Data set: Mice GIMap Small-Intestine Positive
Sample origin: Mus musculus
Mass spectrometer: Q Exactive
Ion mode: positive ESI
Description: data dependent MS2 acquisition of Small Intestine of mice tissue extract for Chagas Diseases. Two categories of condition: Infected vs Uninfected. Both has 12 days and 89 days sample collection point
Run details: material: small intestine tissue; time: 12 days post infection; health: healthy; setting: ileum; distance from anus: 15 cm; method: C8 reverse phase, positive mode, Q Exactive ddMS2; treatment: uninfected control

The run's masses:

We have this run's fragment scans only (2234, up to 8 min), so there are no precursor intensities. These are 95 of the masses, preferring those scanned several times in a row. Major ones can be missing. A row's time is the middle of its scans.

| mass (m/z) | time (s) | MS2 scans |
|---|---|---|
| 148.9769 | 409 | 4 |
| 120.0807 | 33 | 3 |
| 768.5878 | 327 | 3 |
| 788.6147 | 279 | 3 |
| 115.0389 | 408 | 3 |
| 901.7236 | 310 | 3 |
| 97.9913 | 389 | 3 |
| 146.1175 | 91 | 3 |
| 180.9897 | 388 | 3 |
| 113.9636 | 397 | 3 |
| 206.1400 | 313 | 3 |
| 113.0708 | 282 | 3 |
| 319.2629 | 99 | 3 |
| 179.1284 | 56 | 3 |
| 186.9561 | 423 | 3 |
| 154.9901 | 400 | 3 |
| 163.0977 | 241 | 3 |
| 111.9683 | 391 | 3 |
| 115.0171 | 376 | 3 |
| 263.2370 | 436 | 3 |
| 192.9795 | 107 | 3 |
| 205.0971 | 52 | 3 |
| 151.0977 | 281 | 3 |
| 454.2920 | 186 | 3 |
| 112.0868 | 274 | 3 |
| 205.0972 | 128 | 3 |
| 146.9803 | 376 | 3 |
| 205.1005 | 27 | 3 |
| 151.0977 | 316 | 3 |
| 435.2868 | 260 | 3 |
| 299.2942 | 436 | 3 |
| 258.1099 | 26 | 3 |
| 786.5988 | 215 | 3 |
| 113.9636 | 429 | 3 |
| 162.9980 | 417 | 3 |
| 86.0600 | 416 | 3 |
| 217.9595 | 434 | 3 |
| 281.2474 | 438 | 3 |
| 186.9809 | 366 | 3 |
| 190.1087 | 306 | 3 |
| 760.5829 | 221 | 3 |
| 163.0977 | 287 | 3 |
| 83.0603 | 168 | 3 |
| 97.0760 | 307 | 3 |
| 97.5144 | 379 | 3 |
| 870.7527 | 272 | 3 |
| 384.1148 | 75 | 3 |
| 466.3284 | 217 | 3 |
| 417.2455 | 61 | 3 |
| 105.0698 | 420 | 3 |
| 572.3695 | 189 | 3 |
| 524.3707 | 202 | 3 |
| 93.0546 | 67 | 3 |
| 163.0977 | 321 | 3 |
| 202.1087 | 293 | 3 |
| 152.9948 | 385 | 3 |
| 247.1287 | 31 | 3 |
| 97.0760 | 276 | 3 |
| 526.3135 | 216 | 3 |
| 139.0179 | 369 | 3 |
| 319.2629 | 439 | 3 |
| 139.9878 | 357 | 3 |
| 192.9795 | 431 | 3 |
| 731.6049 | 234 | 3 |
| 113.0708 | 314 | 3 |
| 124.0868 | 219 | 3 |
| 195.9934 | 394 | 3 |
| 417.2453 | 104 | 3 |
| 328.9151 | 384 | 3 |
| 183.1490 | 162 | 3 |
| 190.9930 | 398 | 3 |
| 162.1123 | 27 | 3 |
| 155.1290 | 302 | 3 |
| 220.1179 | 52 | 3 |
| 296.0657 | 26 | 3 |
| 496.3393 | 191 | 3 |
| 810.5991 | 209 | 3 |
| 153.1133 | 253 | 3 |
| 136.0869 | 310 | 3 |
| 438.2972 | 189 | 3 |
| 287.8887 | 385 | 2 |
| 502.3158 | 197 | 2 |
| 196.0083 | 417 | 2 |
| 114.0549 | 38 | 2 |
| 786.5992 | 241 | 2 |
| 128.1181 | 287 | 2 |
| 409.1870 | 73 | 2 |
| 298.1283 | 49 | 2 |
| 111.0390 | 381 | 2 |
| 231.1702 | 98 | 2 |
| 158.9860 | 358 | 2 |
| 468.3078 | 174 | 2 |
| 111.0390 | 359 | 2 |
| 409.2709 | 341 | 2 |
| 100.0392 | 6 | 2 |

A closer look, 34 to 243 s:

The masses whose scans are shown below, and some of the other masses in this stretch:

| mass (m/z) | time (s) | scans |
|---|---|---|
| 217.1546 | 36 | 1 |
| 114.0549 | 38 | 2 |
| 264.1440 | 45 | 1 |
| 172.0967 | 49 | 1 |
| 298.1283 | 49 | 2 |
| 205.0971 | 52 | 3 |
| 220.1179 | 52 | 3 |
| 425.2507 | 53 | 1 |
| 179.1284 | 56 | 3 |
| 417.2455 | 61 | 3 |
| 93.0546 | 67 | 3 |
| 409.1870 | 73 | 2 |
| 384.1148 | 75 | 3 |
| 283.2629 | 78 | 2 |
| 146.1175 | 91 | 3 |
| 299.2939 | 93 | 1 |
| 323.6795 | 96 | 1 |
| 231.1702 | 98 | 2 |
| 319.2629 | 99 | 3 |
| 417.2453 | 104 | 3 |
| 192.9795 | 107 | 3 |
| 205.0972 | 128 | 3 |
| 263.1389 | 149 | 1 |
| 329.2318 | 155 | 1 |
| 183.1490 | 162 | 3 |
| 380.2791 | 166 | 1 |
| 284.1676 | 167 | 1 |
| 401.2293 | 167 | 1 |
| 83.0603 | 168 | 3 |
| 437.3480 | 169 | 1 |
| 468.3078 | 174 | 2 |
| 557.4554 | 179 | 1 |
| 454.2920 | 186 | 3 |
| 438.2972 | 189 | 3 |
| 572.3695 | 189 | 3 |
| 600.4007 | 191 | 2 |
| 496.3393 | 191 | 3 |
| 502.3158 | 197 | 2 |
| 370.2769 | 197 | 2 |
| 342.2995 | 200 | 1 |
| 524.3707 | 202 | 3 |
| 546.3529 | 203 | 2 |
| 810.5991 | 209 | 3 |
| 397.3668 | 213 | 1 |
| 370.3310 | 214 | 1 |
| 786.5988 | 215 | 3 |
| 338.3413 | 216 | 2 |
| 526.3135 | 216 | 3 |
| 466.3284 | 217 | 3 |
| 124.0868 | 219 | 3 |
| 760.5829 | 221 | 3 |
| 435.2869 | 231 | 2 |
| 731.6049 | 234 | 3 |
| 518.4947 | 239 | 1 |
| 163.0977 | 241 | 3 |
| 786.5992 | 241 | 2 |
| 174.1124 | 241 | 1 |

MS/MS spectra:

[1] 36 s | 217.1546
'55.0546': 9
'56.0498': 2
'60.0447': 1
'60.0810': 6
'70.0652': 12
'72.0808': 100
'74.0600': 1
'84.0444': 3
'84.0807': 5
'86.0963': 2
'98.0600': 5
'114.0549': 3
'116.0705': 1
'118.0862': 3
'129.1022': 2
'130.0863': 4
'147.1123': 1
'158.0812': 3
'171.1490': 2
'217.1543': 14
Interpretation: Likely formula C10H20N2O3 ([M+H]+, ion C10H21N2O3+). Class: Carboxylic acids and derivatives.
Possible structures for C10H20N2O3 [M+H]+ (probability): Valylvaline, CC(C)C(N)C(=O)NC(C(=O)O)C(C)C 18% | 2-(2-aminopentanoylamino)-3-methylbutanoic acid, CCCC(N)C(=O)NC(C(=O)O)C(C)C 4% | none of these 78%
Peaks: 55.0546 = C4H7+ (loss of C6H14N2O3) | 60.0810 = C3H10N+ (loss of C7H11NO3) | 70.0652 = C4H8N+ (loss of C6H13NO3) | 72.0808 = C4H10N+ (loss of C6H11NO3) | 84.0807 = C5H10N+ (loss of C5H11NO3) | 98.0600 = C5H8NO+ (loss of C5H13NO2) | 130.0863 = C6H12NO2+ (loss of C4H9NO) | 217.1543 = C10H21N2O3+ precursor

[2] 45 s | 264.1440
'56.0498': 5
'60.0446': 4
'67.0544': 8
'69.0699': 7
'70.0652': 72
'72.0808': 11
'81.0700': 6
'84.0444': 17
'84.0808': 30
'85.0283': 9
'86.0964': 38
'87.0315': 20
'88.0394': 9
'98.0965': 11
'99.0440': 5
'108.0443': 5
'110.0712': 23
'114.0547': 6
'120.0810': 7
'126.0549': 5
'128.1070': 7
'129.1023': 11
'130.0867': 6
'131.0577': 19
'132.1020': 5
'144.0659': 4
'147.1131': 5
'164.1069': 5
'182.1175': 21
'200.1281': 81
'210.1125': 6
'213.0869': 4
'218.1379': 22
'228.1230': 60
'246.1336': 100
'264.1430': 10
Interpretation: Likely formula C11H21NO6 ([M+H]+, ion C11H22NO6+). Class: Carboxylic acids and derivatives.
Possible structures for C11H21NO6 [M+H]+ (probability): CC(C)CC(NCC(=O)C(O)C(O)CO)C(=O)O 42% | CC(C)CC(NCC1(O)OCC(O)C1O)C(=O)O (in silico) 6% | CCC(C)C(NCC(=O)C(O)C(O)CO)C(=O)O 4% | none of these 48%
Peaks: 56.0498 = C3H6N+ | 60.0446 = C2H6NO+ | 67.0544 = C5H7+ (loss of C6H15NO6) | 69.0699 = C5H9+ (loss of C6H13NO6) | 70.0652 = C4H8N+ (loss of C7H14O6) | 72.0808 = C4H10N+ (loss of C7H12O6) | 81.0700 = C6H9+ (loss of C5H13NO6) | 84.0444 = C4H6NO+ (loss of C7H16O5) | 84.0808 = C5H10N+ (loss of C6H12O6) | 85.0283 = C4H5O2+ (loss of C7H17NO4) | 86.0964 = C5H12N+ (loss of C6H10O6) | 88.0394 = C3H6NO2+ (loss of C8H16O4) | 98.0965 = C6H12N+ (loss of C5H10O6) | 99.0440 = C5H7O2+ (loss of C6H15NO4) | 108.0443 = C6H6NO+ | 114.0547 = C5H8NO2+ (loss of C6H14O4) | 120.0810 = C8H10N+ | 126.0549 = C6H8NO2+ | 128.1070 = C7H14NO+ (loss of C4H8O5) | 130.0867 = C6H12NO2+ (loss of C5H10O4) | 132.1020 = C6H14NO2+ (loss of C5H8O4) | 144.0659 = C6H10NO3+ (loss of C5H12O3) | 164.1069 = C10H14NO+ | 182.1175 = C10H16NO2+ | 200.1281 = C10H18NO3+ (loss of CH2O2 + H2O) | 210.1125 = C11H16NO3+ (loss of 3 H2O) | 218.1379 = C10H20NO4+ (loss of CH2O2) | 228.1230 = C11H18NO4+ (loss of 2 H2O) | 246.1336 = C11H20NO5+ (loss of H2O) | 264.1430 = C11H22NO6+ precursor

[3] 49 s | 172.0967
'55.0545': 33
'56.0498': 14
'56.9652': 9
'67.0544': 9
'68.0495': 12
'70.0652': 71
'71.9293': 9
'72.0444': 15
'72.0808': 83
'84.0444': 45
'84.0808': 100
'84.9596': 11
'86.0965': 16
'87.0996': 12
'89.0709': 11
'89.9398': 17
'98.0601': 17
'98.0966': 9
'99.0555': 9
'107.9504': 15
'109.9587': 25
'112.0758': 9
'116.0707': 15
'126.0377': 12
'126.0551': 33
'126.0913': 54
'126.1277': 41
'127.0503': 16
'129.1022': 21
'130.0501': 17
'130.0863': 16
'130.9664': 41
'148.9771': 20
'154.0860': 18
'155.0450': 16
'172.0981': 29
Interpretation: The ion is C8H14NO3+.
Peaks: 55.0545 = C4H7+ (loss of C4H7NO3) | 56.0498 = C3H6N+ (loss of C5H8O3) | 67.0544 = C5H7+ (loss of C3H7NO3) | 68.0495 = C4H6N+ (loss of C4H8O3) | 70.0652 = C4H8N+ (loss of C4H6O3) | 72.0444 = C3H6NO+ (loss of C5H8O2) | 72.0808 = C4H10N+ (loss of C4H4O3) | 84.0444 = C4H6NO+ (loss of C4H8O2) | 84.0808 = C5H10N+ (loss of C3H4O3) | 86.0965 = C5H12N+ (loss of C3H2O3) | 98.0601 = C5H8NO+ (loss of C3H6O2) | 98.0966 = C6H12N+ (loss of C2H2O3) | 112.0758 = C6H10NO+ (loss of C2H4O2) | 116.0707 = C5H10NO2+ (loss of C3H4O) | 126.0551 = C6H8NO2+ (loss of C2H6O) | 126.0913 = C7H12NO+ (loss of CH2O2) | 130.0501 = C5H8NO3+ (loss of C3H6) | 130.0863 = C6H12NO2+ (loss of C2H2O) | 154.0860 = C8H12NO2+ (loss of H2O) | 172.0981 = C8H14NO3+ precursor

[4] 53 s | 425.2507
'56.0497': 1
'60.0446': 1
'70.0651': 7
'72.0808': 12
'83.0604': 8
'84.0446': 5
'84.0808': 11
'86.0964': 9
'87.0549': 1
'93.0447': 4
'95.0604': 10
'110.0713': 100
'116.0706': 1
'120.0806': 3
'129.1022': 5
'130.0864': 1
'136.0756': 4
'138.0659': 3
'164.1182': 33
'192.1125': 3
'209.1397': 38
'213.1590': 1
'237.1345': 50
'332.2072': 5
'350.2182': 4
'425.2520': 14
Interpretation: Likely formula C19H32N6O5 ([M+H]+, ion C19H33N6O5+). Class: Polypeptides.
Possible structures for C19H32N6O5 [M+H]+ (probability): CCC(C)C(NC(=O)C(NC(=O)C(N)Cc1cnc[nH]1)C(C)C)C(=O)NCC(=O)O (in silico) 12% | CC(C)CC(NC(=O)C(NC(=O)C(N)Cc1cnc[nH]1)C(C)C)C(=O)NCC(=O)O (in silico) 7% | none of these 81%
Peaks: 70.0651 = C4H8N+ | 72.0808 = C4H10N+ | 83.0604 = C4H7N2+ | 84.0446 = C4H6NO+ | 84.0808 = C5H10N+ | 86.0964 = C5H12N+ | 93.0447 = C5H5N2+ | 95.0604 = C5H7N2+ | 110.0713 = C5H8N3+ | 129.1022 = C6H13N2O+ | 164.1182 = C9H14N3+ | 209.1397 = C10H17N4O+ | 237.1345 = C11H17N4O2+ (loss of C8H16N2O3) | 332.2072 = C17H26N5O2+ (loss of C2H7NO3) | 350.2182 = C17H28N5O3+ (loss of C2H5NO2) | 425.2520 = C19H33N6O5+ precursor

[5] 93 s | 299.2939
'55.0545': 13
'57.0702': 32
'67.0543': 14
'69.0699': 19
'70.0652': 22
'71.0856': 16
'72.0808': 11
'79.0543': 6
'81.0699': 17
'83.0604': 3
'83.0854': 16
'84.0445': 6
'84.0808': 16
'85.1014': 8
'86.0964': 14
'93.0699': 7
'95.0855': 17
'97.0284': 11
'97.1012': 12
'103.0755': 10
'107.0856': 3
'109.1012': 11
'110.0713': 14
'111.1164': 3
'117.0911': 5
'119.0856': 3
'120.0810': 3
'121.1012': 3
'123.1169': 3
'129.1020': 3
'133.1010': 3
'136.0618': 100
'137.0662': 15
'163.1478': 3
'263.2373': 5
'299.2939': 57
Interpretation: Fragments with one fitting formula: 117.0911 C6H13O2+, 103.0755 C5H11O2+, 97.1012 C7H13+, 97.0284 C5H5O2+, 95.0855 C7H11+, 93.0699 C7H9+, 86.0964 C5H12N+, 85.1014 C6H13+, 84.0808 C5H10N+, 84.0445 C4H6NO+, 83.0854 C6H11+, 81.0699 C6H9+, 79.0543 C6H7+, 72.0808 C4H10N+, 71.0856 C5H11+, 70.0652 C4H8N+, 69.0699 C5H9+, 67.0543 C5H7+, 57.0702 C4H9+, 55.0545 C4H7+. Often a marker: 84.0808 (lysine or pipecolate immonium), 70.0652 (proline immonium); isomers are possible. No confident formula. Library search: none.

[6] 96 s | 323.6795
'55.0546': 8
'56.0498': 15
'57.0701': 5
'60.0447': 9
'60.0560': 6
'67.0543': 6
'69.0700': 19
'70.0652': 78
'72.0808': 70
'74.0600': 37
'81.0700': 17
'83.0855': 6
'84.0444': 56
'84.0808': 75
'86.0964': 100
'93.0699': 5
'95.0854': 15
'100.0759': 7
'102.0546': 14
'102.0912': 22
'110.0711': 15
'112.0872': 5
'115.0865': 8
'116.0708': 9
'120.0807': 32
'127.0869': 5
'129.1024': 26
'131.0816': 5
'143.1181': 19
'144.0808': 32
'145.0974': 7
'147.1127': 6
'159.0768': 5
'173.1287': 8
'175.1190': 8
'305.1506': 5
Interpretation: Fragments with one fitting formula: 120.0807 C8H10N+, 116.0708 C5H10NO2+, 115.0865 C5H11N2O+, 110.0711 C5H8N3+, 102.0912 C5H12NO+, 102.0546 C4H8NO2+, 100.0759 C5H10NO+, 95.0854 C7H11+, 86.0964 C5H12N+, 84.0808 C5H10N+, 84.0444 C4H6NO+, 83.0855 C6H11+, 81.0700 C6H9+, 74.0600 C3H8NO+, 72.0808 C4H10N+, 70.0652 C4H8N+, 69.0700 C5H9+, 67.0543 C5H7+, 60.0447 C2H6NO+, 57.0701 C4H9+, 56.0498 C3H6N+, 55.0546 C4H7+. Often a marker: 120.0807 (phenylalanine immonium), 110.0711 (histidine immonium), 86.0964 (leucine or isoleucine immonium); isomers are possible. No confident formula. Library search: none.

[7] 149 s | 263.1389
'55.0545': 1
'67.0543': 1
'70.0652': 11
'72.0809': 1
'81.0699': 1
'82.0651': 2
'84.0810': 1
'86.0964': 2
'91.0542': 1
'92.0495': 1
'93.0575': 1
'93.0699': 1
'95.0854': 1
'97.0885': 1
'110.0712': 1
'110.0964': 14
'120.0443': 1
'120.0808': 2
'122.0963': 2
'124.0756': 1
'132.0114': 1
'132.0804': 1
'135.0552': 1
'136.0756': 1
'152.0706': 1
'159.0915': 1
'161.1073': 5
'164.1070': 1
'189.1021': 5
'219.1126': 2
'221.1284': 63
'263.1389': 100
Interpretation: Likely formula C14H18N2O3 ([M+H]+, ion C14H19N2O3+).
Peaks: 70.0652 = C4H8N+ (loss of C10H11NO3) | 110.0964 = C7H12N+ (loss of C7H7NO3) | 161.1073 = C10H13N2+ (loss of C4H6O3) | 189.1021 = C11H13N2O+ (loss of C3H6O2) | 221.1284 = C12H17N2O2+ (loss of C2H2O) | 263.1389 = C14H19N2O3+ precursor

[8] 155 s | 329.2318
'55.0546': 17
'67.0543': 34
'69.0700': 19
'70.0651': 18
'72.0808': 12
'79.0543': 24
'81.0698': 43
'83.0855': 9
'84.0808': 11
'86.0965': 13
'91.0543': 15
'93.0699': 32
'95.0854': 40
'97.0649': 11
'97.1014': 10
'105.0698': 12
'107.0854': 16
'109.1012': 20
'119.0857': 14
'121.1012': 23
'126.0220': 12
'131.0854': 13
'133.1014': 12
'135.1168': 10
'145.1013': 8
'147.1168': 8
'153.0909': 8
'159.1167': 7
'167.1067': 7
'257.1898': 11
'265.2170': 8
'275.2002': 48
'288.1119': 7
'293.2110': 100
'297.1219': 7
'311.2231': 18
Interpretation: Neutral losses: 2 H2O to 293.2110, 3 H2O to 275.2002. Fragments with one fitting formula: 145.1013 C11H13+, 135.1168 C10H15+, 133.1014 C10H13+, 121.1012 C9H13+, 119.0857 C9H11+, 109.1012 C8H13+, 107.0854 C8H11+, 105.0698 C8H9+, 97.1014 C7H13+, 97.0649 C6H9O+, 95.0854 C7H11+, 93.0699 C7H9+, 91.0543 C7H7+, 86.0965 C5H12N+, 84.0808 C5H10N+, 83.0855 C6H11+, 81.0698 C6H9+, 79.0543 C6H7+, 72.0808 C4H10N+, 70.0651 C4H8N+, 69.0700 C5H9+, 67.0543 C5H7+, 55.0546 C4H7+. Often a marker: 70.0651 (proline immonium); isomers are possible. No confident formula. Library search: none.

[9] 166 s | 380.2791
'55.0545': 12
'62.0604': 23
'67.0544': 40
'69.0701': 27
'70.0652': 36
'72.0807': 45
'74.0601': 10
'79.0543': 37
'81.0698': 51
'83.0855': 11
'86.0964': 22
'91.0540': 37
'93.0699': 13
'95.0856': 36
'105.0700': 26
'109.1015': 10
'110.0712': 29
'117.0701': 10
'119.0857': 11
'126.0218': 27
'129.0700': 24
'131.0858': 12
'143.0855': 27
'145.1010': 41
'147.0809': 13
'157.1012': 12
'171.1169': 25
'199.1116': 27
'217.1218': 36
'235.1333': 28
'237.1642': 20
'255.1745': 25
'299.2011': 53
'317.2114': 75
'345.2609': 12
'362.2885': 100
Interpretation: Best ion formula, uncertain: C22H38NO4+. This scan alone may not settle the call.
Peaks: 55.0545 = C4H7+ | 62.0604 = C2H8NO+ | 67.0544 = C5H7+ | 69.0701 = C5H9+ | 70.0652 = C4H8N+ | 72.0807 = C4H10N+ | 74.0601 = C3H8NO+ | 79.0543 = C6H7+ | 81.0698 = C6H9+ | 83.0855 = C6H11+ | 86.0964 = C5H12N+ | 91.0540 = C7H7+ | 93.0699 = C7H9+ | 95.0856 = C7H11+ | 105.0700 = C8H9+ | 109.1015 = C8H13+ | 117.0701 = C9H9+ | 119.0857 = C9H11+ | 129.0700 = C10H9+ | 131.0858 = C10H11+ | 143.0855 = C11H11+ | 145.1010 = C11H13+ | 147.0809 = C10H11O+ | 157.1012 = C12H13+ | 171.1169 = C13H15+ | 199.1116 = C14H15O+ | 235.1333 = C14H19O3+ (loss of C8H19NO) | 299.2011 = C20H27O2+ | 317.2114 = C20H29O3+

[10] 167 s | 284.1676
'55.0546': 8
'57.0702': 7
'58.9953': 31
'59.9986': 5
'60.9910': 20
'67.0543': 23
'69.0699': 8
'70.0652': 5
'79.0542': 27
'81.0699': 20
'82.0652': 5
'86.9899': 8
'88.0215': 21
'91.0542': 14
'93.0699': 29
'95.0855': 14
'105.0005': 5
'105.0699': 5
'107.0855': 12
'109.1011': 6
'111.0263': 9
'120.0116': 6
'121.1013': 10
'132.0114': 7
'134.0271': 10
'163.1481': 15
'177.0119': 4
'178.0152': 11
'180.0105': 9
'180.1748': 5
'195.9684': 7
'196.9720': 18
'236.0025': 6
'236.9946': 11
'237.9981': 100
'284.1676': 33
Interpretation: The ion is C15H26NO2S+.
Peaks: 55.0546 = C4H7+ | 57.0702 = C4H9+ | 58.9953 = C2H3S+ | 67.0543 = C5H7+ | 69.0699 = C5H9+ | 70.0652 = C4H8N+ | 79.0542 = C6H7+ | 81.0699 = C6H9+ | 82.0652 = C5H8N+ | 86.9899 = C3H3OS+ (loss of C12H23NO) | 88.0215 = C3H6NS+ (loss of C12H20O2) | 91.0542 = C7H7+ (loss of C8H19NO2S) | 93.0699 = C7H9+ (loss of C8H17NO2S) | 95.0855 = C7H11+ (loss of C8H15NO2S) | 105.0005 = C3H5O2S+ (loss of C12H21N) | 105.0699 = C8H9+ (loss of C7H17NO2S) | 107.0855 = C8H11+ (loss of C7H15NO2S) | 109.1011 = C8H13+ (loss of C7H13NO2S) | 111.0263 = C6H7S+ (loss of C9H19NO2) | 120.0116 = C3H6NO2S+ (loss of C12H20) | 121.1013 = C9H13+ (loss of C6H13NO2S) | 132.0114 = C4H6NO2S+ (loss of C11H20) | 134.0271 = C4H8NO2S+ (loss of C11H18) | 163.1481 = C12H19+ (loss of C3H7NO2S) | 180.1748 = C12H22N+ (loss of C3H4O2S) | 284.1676 = C15H26NO2S+ precursor

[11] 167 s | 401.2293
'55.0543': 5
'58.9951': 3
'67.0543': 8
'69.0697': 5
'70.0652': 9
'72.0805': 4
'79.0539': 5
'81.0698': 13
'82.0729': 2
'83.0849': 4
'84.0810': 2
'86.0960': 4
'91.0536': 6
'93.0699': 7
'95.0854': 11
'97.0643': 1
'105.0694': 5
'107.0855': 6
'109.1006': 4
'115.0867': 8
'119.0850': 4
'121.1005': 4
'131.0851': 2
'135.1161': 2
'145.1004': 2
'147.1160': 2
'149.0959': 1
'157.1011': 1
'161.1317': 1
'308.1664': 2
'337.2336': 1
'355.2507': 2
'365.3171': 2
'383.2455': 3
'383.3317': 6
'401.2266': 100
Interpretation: Fragments with one fitting formula: 157.1011 C12H13+, 149.0959 C10H13O+, 131.0851 C10H11+, 121.1005 C9H13+, 119.0850 C9H11+, 115.0867 C5H11N2O+, 109.1006 C8H13+, 107.0855 C8H11+, 105.0694 C8H9+, 95.0854 C7H11+, 93.0699 C7H9+, 91.0536 C7H7+, 86.0960 C5H12N+, 84.0810 C5H10N+, 83.0849 C6H11+, 81.0698 C6H9+, 79.0539 C6H7+, 72.0805 C4H10N+, 70.0652 C4H8N+, 69.0697 C5H9+, 67.0543 C5H7+, 55.0543 C4H7+. Often a marker: 91.0536 (benzyl or tropylium), 86.0960 (leucine or isoleucine immonium), 70.0652 (proline immonium); isomers are possible. Ranked ion formulas (unconfirmed): C20H29N6O3+, score 0.19. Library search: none.

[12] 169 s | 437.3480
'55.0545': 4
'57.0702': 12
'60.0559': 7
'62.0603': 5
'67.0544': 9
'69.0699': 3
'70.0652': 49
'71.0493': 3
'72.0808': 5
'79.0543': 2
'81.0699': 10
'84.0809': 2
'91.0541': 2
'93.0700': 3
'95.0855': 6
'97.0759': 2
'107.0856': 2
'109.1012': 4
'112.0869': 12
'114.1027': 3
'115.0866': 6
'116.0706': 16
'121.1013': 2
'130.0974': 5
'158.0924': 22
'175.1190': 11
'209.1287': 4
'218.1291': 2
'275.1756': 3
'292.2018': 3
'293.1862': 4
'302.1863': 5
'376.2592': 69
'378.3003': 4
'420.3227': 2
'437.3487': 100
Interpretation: A weak lead: FA 18:2 amide of arginine, C24H44N4O3, [M+H]+.
Peaks: 55.0545 = C4H7+ | 57.0702 = C4H9+ | 62.0603 = C2H8NO+ | 67.0544 = C5H7+ | 69.0699 = C5H9+ | 70.0652 = C4H8N+ | 71.0493 = C4H7O+ | 72.0808 = C4H10N+ | 81.0699 = C6H9+ | 93.0700 = C7H9+ | 95.0855 = C7H11+ | 109.1012 = C8H13+ | 112.0869 = C5H10N3+ | 114.1027 = C5H12N3+ | 115.0866 = C5H11N2O+ | 116.0706 = C5H10NO2+ | 130.0974 = C5H12N3O+ | 158.0924 = C6H12N3O2+ | 175.1190 = C6H15N4O2+ | 209.1287 = C11H17N2O2+ | 292.2018 = C16H26N3O2+ (loss of C8H19NO) | 293.1862 = C16H25N2O3+ (loss of C8H20N2) | 378.3003 = C23H40NO3+ (loss of CH5N3) | 437.3487 = C24H45N4O3+ precursor

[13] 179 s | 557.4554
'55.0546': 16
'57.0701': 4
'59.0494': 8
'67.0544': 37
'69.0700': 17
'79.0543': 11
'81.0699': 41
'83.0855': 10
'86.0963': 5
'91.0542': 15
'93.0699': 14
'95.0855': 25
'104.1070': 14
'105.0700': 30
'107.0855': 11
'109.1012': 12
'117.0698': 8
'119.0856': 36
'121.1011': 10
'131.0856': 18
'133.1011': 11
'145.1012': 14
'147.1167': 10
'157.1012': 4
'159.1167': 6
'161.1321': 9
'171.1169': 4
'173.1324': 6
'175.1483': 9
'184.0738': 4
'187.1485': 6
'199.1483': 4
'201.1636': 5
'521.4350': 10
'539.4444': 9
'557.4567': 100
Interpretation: Neutral losses: H2O to 539.4444, 2 H2O to 521.4350. Fragments with one fitting formula: 173.1324 C13H17+, 171.1169 C13H15+, 161.1321 C12H17+, 159.1167 C12H15+, 157.1012 C12H13+, 147.1167 C11H15+, 145.1012 C11H13+, 133.1011 C10H13+, 131.0856 C10H11+, 121.1011 C9H13+, 119.0856 C9H11+, 117.0698 C9H9+, 109.1012 C8H13+, 107.0855 C8H11+, 105.0700 C8H9+, 104.1070 C5H14NO+, 95.0855 C7H11+, 93.0699 C7H9+, 91.0542 C7H7+, 86.0963 C5H12N+, 83.0855 C6H11+, 81.0699 C6H9+, 79.0543 C6H7+, 69.0700 C5H9+, 67.0544 C5H7+, 59.0494 C3H7O+, 57.0701 C4H9+, 55.0546 C4H7+. Often a marker: 104.1070 (choline), 91.0542 (benzyl or tropylium); isomers are possible. No confident formula. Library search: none.

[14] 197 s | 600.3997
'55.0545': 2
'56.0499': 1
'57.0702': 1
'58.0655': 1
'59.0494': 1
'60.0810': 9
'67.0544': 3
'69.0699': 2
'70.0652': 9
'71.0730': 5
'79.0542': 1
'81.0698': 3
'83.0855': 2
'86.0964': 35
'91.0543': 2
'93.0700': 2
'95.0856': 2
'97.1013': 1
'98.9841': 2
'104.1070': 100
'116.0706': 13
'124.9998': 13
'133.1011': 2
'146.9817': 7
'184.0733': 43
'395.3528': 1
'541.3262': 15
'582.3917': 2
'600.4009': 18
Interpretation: Likely formula C30H60NO7P ([M+Na]+, ion C30H60NNaO7P+). Class: Glycerophospholipids.
Peaks: 60.0810 = C3H10N+ | 70.0652 = C4H8N+ | 86.0964 = C5H12N+ | 104.1070 = C5H14NO+ | 116.0706 = C5H10NO2+ | 146.9817 = C2H5NaO4P+ | 541.3262 = C27H51NaO7P+ (loss of C3H9N) | 600.4009 = C30H60NNaO7P+ precursor

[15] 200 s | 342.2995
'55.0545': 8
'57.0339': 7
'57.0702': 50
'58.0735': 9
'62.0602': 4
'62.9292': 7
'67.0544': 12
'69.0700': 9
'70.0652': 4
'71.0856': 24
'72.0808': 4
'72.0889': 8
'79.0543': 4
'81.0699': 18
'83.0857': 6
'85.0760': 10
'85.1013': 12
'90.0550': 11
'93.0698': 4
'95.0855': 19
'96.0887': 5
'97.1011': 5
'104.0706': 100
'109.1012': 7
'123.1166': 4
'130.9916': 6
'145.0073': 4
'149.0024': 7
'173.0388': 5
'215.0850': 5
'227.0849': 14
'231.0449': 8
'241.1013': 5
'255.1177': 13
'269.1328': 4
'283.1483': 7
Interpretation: Ranked ion formulas (unconfirmed): C20H40NO3+, score 0.58. Top candidate: [M+H]+ of C20H39NO3. Under C20H40NO3+: fragment formulas: 109.1012 C8H13+, 104.0706 C4H10NO2+, 97.1011 C7H13+, 95.0855 C7H11+, 93.0698 C7H9+, 90.0550 C3H8NO2+, 85.1013 C6H13+, 83.0857 C6H11+, 81.0699 C6H9+, 72.0808 C4H10N+, 71.0856 C5H11+, 70.0652 C4H8N+, 69.0700 C5H9+, 67.0544 C5H7+, 62.0602 C2H8NO+, 57.0702 C4H9+, 57.0339 C3H5O+, 55.0545 C4H7+. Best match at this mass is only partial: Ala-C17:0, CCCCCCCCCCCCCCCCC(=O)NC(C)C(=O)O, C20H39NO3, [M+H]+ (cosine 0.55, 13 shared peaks).

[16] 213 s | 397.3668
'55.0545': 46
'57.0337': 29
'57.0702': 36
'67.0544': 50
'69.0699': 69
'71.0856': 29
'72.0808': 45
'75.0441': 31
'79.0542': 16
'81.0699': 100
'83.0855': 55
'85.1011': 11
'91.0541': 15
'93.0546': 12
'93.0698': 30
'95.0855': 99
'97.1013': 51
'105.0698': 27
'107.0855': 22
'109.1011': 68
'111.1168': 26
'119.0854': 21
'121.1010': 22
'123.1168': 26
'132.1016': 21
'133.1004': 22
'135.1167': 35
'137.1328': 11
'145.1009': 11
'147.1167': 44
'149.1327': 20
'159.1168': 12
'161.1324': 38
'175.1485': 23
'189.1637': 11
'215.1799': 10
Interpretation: Likely formula C25H48O3 ([M+H]+, ion C25H49O3+).
Peaks: 55.0545 = C4H7+ | 57.0337 = C3H5O+ | 57.0702 = C4H9+ | 67.0544 = C5H7+ | 69.0699 = C5H9+ | 71.0856 = C5H11+ | 75.0441 = C3H7O2+ | 79.0542 = C6H7+ | 81.0699 = C6H9+ | 83.0855 = C6H11+ | 85.1011 = C6H13+ | 91.0541 = C7H7+ | 93.0546 = C3H9O3+ | 93.0698 = C7H9+ | 95.0855 = C7H11+ | 97.1013 = C7H13+ | 105.0698 = C8H9+ | 107.0855 = C8H11+ | 109.1011 = C8H13+ | 111.1168 = C8H15+ | 119.0854 = C9H11+ | 121.1010 = C9H13+ | 123.1168 = C9H15+ | 133.1004 = C10H13+ | 135.1167 = C10H15+ | 137.1328 = C10H17+ | 145.1009 = C11H13+ | 147.1167 = C11H15+ | 149.1327 = C11H17+ | 159.1168 = C12H15+ | 161.1324 = C12H17+ | 175.1485 = C13H19+ | 189.1637 = C14H21+ | 215.1799 = C16H23+

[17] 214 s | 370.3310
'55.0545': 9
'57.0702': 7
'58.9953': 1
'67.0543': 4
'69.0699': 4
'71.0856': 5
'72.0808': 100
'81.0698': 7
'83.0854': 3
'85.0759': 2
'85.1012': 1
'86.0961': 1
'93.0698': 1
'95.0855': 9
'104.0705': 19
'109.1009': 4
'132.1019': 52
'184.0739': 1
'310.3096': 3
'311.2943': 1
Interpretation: Tentatively 2-(heptadecanoylamino)pentanoic acid, CCCCCCCCCCCCCCCCC(=O)NC(CCC)C(=O)O or a related isomer (C22H43NO3, [M+H]+). Class: Carboxylic acids and derivatives.
Possible structures for C22H43NO3 [M+H]+ (probability): 2-(heptadecanoylamino)pentanoic acid, CCCCCCCCCCCCCCCCC(=O)NC(CCC)C(=O)O 11% | none of these 89%
Peaks: 55.0545 = C4H7+ | 57.0702 = C4H9+ | 67.0543 = C5H7+ | 69.0699 = C5H9+ | 71.0856 = C5H11+ | 72.0808 = C4H10N+ | 81.0698 = C6H9+ | 95.0855 = C7H11+ | 104.0705 = C4H10NO2+ | 109.1009 = C8H13+ | 132.1019 = C6H14NO2+

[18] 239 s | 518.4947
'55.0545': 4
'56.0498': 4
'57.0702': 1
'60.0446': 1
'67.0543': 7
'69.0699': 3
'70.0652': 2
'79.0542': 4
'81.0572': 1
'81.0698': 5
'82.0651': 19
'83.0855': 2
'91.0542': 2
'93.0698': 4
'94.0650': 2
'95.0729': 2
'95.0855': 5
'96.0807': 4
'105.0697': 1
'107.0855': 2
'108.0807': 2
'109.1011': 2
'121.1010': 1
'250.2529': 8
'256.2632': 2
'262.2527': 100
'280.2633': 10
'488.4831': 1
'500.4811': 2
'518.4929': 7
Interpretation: A weak lead: Cer 34:2;O2, C34H65NO3, [M+H-H2O]+.
Peaks: 55.0545 = C4H7+ | 56.0498 = C3H6N+ | 67.0543 = C5H7+ | 79.0542 = C6H7+ | 81.0698 = C6H9+ | 82.0651 = C5H8N+ | 95.0855 = C7H11+ | 96.0807 = C6H10N+ | 250.2529 = C17H32N+ | 262.2527 = C18H32N+ | 280.2633 = C18H34NO+ | 518.4929 = C34H64NO2+ precursor

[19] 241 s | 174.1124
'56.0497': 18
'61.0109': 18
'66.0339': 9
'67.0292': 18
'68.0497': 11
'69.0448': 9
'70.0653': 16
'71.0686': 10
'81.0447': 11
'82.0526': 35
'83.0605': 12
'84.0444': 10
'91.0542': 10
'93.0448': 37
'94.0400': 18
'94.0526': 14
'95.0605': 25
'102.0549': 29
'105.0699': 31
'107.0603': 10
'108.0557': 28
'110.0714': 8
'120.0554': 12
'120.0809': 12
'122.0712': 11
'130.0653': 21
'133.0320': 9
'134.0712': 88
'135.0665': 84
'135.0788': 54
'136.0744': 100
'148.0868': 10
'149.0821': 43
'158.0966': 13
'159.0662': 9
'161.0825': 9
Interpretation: Best ion formula, uncertain: C8H16NO3+. The call may need more than this one scan. Much of the strong signal is not assigned to this ion.

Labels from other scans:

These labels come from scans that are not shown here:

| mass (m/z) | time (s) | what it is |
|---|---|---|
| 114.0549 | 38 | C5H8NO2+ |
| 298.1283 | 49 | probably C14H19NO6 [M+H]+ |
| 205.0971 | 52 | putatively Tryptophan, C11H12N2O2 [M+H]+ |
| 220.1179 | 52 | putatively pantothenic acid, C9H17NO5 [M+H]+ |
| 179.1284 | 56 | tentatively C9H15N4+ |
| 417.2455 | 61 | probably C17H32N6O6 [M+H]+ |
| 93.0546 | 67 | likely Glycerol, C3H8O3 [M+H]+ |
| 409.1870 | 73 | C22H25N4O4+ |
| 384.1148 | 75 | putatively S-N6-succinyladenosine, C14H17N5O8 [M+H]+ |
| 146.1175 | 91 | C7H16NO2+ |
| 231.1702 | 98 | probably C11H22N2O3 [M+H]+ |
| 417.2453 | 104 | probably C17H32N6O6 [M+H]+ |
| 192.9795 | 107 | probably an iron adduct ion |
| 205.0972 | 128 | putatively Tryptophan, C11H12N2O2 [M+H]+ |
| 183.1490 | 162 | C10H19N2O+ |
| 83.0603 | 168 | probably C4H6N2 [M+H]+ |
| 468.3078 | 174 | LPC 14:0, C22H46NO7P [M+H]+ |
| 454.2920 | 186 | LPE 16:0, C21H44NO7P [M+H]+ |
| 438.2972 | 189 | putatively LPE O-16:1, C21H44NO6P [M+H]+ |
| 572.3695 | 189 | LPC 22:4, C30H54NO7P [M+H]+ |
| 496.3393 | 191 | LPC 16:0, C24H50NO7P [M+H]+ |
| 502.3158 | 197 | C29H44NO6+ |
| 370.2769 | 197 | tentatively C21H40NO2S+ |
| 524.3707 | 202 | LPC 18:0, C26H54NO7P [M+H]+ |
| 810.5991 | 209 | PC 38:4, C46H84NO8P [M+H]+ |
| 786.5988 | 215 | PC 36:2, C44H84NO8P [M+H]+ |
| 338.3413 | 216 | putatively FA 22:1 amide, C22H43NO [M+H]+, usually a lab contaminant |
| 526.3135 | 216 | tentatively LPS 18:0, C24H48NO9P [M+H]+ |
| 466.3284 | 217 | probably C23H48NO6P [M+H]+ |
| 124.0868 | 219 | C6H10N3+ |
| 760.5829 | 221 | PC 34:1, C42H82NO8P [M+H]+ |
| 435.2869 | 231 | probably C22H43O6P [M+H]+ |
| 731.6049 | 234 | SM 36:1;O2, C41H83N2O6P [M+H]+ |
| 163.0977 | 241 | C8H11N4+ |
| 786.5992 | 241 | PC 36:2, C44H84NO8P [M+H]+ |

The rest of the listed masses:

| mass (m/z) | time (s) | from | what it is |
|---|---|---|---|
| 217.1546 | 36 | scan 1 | probably C10H20N2O3 [M+H]+ |
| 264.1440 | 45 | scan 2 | probably C11H21NO6 [M+H]+ |
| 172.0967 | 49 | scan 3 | C8H14NO3+ |
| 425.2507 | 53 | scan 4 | probably C19H32N6O5 [M+H]+ |
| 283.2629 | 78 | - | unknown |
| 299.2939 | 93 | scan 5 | unknown |
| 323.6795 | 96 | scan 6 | unknown |
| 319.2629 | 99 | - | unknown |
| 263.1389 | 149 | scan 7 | probably C14H18N2O3 [M+H]+ |
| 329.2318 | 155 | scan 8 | unknown |
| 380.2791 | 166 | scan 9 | tentatively C22H38NO4+ |
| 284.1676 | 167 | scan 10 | C15H26NO2S+ |
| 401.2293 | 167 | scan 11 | unknown |
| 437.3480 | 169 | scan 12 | tentatively FA 18:2 amide of arginine, C24H44N4O3 [M+H]+ |
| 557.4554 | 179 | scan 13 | unknown |
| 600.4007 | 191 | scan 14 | probably C30H60NO7P [M+Na]+ |
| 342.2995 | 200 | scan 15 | unknown |
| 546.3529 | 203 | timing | probably [M+Na]+ of the molecule that gives 524.3707 (LPC 18:0) |
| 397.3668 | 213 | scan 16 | probably C25H48O3 [M+H]+ |
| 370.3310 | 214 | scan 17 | tentatively 2-(heptadecanoylamino)pentanoic acid or an isomer, C22H43NO3 [M+H]+ |
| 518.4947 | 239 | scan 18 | tentatively Cer 34:2;O2, C34H65NO3 [M+H-H2O]+ |
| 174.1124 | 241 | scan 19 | tentatively C8H16NO3+ (the spectrum may be mixed) |

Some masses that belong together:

- At 202 s, 2 masses probably come from one molecule, LPC 18:0 (C26H54NO7P): 524.3707 [M+H]+ and 546.3529 [M+Na]+.